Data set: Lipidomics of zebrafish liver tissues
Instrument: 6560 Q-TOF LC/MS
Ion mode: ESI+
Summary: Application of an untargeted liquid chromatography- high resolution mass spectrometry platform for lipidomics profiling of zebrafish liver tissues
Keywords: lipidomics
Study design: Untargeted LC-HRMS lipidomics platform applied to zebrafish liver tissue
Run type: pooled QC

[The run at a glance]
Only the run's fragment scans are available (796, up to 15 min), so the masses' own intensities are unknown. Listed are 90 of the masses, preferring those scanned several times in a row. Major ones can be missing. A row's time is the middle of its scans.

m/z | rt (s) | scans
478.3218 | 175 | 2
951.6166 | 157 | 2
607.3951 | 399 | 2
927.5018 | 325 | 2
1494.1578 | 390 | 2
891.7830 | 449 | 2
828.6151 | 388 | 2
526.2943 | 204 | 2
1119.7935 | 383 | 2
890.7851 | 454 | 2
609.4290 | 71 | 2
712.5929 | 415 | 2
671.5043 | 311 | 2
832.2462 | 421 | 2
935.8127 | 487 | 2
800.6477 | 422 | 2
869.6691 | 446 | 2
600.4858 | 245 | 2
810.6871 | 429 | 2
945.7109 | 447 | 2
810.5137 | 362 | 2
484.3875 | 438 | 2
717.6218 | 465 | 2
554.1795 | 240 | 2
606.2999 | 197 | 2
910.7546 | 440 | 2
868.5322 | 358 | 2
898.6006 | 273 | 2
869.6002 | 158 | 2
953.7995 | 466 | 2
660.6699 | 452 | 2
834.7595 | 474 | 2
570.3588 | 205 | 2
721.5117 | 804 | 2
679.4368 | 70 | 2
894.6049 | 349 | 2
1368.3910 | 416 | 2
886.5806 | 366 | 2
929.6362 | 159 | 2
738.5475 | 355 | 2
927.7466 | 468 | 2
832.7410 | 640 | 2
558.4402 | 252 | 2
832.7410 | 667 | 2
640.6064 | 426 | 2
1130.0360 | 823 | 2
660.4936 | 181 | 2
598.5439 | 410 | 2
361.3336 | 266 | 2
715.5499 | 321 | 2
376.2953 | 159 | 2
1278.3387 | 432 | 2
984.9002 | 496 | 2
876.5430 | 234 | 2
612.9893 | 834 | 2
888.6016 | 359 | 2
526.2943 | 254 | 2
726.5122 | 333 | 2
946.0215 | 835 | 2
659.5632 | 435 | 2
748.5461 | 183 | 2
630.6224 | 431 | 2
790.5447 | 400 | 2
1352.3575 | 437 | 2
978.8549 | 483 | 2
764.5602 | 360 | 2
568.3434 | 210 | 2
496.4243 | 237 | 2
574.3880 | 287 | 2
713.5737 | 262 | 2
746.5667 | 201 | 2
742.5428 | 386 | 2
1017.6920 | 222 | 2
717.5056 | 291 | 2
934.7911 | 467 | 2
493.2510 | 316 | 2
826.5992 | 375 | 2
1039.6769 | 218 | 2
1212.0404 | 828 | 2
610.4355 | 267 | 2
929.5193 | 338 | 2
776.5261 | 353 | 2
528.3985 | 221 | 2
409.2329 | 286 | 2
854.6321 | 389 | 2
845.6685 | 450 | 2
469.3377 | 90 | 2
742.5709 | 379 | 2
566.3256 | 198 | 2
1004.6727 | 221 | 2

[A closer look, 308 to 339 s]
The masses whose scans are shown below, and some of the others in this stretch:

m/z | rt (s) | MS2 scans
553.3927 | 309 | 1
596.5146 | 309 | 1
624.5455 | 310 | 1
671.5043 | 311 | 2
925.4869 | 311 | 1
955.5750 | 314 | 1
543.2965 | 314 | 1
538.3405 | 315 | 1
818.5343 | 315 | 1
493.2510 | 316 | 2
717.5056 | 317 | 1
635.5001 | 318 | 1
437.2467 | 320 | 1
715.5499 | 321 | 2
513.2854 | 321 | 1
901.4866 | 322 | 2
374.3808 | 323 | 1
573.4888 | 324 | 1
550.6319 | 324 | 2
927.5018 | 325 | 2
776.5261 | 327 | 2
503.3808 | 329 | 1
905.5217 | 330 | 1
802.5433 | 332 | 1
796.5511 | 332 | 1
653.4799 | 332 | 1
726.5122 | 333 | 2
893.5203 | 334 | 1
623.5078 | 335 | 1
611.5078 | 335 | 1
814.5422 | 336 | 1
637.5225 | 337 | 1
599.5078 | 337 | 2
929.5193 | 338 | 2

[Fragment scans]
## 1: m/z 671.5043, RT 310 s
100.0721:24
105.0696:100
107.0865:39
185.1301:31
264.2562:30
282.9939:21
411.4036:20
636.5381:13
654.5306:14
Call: Low-mass fragments fit 107.0865 C8H11+, 105.0696 C8H9+.

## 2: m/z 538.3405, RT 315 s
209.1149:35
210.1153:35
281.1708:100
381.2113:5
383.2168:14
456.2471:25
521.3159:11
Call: No annotation.

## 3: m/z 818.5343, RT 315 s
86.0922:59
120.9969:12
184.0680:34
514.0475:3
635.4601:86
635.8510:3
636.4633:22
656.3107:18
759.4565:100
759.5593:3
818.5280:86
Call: Best ion formula, uncertain: C46H77NO9P+. This scan alone may not settle the call. Confidence 0.66.
Peak assignments:
- m/z 759.4565 C43H68O9P+
- m/z 818.5280 C46H77NO9P+ (precursor)

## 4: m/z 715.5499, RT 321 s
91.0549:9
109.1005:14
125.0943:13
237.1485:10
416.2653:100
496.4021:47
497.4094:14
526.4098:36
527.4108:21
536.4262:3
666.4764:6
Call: Low-mass fragments fit 109.1005 C8H13+, 91.0549 C7H7+.

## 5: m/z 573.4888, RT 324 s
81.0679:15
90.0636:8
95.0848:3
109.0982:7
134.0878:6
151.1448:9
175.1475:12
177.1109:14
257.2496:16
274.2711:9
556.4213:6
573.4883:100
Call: Best ion formula, uncertain: C37H65O4+. This scan alone may not settle the call.

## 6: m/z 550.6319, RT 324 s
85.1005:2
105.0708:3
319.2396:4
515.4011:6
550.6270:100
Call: Best ion formula, uncertain: C38H80N+.

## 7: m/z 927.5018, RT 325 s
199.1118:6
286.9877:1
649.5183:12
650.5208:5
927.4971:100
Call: Best ion formula, uncertain: C47H75O18+. Confidence 0.54.
Peak assignments:
- m/z 199.1118 C14H15O+
- m/z 649.5183 C43H69O4+
- m/z 927.4971 C47H75O18+ (precursor)

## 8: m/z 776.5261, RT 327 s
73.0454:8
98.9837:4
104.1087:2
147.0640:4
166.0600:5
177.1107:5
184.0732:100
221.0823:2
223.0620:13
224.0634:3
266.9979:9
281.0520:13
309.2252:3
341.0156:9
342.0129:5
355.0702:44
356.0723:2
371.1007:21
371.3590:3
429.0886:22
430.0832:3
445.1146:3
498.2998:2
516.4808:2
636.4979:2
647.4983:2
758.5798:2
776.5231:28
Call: Lipid: PC 36:7 (C44H74NO8P, [M+H]+).
Peak assignments:
- m/z 98.9837 H4O4P+
- m/z 147.0640 C6H11O4+
- m/z 184.0732 C5H15NO4P+
- m/z 223.0620 C14H9NO2+•
- m/z 355.0702 C19H16O5P+
- m/z 776.5231 C44H75NO8P+ (precursor)

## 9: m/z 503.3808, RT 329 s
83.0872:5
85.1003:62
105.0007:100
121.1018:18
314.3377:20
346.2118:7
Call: Best ion formula, uncertain: C28H55O5S+. Confidence 0.51.
Peak assignments:
- m/z 85.1003 C6H13+
- m/z 105.0007 C3H5O2S+
- m/z 121.1018 C9H13+

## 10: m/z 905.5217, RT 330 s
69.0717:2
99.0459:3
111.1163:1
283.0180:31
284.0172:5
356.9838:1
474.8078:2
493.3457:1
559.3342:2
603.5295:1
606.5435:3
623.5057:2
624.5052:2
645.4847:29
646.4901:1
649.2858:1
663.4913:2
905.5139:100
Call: Likely formula C47H79O13P ([M+Na]+, ion C47H79NaO13P+). Confidence 0.91. Class: Glycerophospholipids.
Peak assignments:
- m/z 283.0180 C6H13NaO9P+
- m/z 284.0172 C11H8O9+•
- m/z 905.5139 C47H79NaO13P+ (precursor)

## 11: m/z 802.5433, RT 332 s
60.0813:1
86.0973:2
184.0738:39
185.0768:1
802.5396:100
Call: Best ion formula, uncertain: C46H77NO8P+. Confidence 0.87. Class: Glycerophospholipids.
Peak assignments:
- m/z 184.0738 C5H15NO4P+
- m/z 802.5396 C46H77NO8P+ (precursor)

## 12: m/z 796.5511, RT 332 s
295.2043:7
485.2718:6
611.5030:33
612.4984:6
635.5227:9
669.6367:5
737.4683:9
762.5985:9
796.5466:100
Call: Best ion formula, uncertain: C42H80NNaO9P+. This scan alone may not settle the call. Confidence 0.72.
Peak assignments:
- m/z 737.4683 C39H71NaO9P+
- m/z 796.5466 C42H80NNaO9P+ (precursor)

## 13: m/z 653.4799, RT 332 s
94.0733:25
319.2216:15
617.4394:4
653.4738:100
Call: Best ion formula, uncertain: C39H66NaO6+. Another ion of the same compound would help confirm this.

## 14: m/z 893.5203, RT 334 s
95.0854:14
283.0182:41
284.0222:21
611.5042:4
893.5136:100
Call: Likely the lipid PI 37:5 (C46H79O13P, [M+Na]+). Confidence 0.81.
Peak assignments:
- m/z 95.0854 C7H11+
- m/z 283.0182 C6H13NaO9P+
- m/z 893.5136 C46H79NaO13P+ (precursor)

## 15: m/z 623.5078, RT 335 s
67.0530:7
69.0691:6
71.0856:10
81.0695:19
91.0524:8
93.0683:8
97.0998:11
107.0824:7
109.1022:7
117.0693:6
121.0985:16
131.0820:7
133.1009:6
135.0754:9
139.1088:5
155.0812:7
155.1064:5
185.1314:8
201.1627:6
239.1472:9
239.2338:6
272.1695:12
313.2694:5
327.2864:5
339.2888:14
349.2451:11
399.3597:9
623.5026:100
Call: Best ion formula, uncertain: C41H67O4+. This scan alone may not settle the call.

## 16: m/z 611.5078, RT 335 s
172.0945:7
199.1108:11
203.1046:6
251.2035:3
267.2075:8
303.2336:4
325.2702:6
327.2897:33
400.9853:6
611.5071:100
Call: Best ion formula, uncertain: C40H67O4+. Confidence 0.80.
Peak assignments:
- m/z 199.1108 C14H15O+
- m/z 303.2336 C20H31O2+
- m/z 327.2897 C20H39O3+
- m/z 611.5071 C40H67O4+ (precursor)

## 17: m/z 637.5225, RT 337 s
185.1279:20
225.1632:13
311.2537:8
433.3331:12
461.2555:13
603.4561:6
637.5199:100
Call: Best ion formula, uncertain: C42H69O4+. This scan alone may not settle the call.

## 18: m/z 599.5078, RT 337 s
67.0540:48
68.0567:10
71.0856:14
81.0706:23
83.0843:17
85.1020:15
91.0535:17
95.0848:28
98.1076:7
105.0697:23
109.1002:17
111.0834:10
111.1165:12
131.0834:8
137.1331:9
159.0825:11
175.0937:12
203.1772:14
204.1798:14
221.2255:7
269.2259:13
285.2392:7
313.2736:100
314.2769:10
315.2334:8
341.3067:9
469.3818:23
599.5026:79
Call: Best ion formula, uncertain: C39H67O4+. Confidence 0.68.
Peak assignments:
- m/z 67.0540 C5H7+
- m/z 71.0856 C5H11+
- m/z 81.0706 C6H9+
- m/z 85.1020 C6H13+
- m/z 91.0535 C7H7+
- m/z 95.0848 C7H11+
- m/z 105.0697 C8H9+
- m/z 109.1002 C8H13+
- m/z 111.1165 C8H15+
- m/z 137.1331 C10H17+
- m/z 221.2255 C16H29+
- m/z 269.2259 C20H29+
- m/z 313.2736 C19H37O3+
- m/z 315.2334 C21H31O2+
- m/z 341.3067 C21H41O3+
- m/z 599.5026 C39H67O4+ (precursor)

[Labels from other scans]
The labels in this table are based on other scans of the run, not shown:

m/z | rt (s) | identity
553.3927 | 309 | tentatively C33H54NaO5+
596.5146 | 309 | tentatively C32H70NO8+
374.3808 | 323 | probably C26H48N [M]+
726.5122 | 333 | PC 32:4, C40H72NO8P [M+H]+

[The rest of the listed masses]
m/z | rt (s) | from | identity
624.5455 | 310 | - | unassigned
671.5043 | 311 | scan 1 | unassigned
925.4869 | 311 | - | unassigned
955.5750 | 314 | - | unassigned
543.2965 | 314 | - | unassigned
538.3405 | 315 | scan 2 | unassigned
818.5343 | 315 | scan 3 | tentatively C46H77NO9P+
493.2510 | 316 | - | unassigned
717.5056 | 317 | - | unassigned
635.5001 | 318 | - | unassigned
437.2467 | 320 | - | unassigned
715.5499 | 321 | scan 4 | unassigned
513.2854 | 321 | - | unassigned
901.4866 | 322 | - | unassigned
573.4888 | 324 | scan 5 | tentatively C37H65O4+
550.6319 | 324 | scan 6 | tentatively C38H80N+
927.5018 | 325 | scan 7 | tentatively C47H75O18+
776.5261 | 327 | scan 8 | PC 36:7, C44H74NO8P [M+H]+
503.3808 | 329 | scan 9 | tentatively C28H55O5S+
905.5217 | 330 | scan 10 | probably C47H79O13P [M+Na]+
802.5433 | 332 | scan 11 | tentatively C46H77NO8P+
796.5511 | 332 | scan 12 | tentatively C42H80NNaO9P+
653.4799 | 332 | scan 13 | tentatively C39H66NaO6+
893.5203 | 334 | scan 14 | likely PI 37:5, C46H79O13P [M+Na]+
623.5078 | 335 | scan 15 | tentatively C41H67O4+
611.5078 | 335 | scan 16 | tentatively C40H67O4+
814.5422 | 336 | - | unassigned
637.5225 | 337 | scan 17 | tentatively C42H69O4+
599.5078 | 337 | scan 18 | tentatively C39H67O4+
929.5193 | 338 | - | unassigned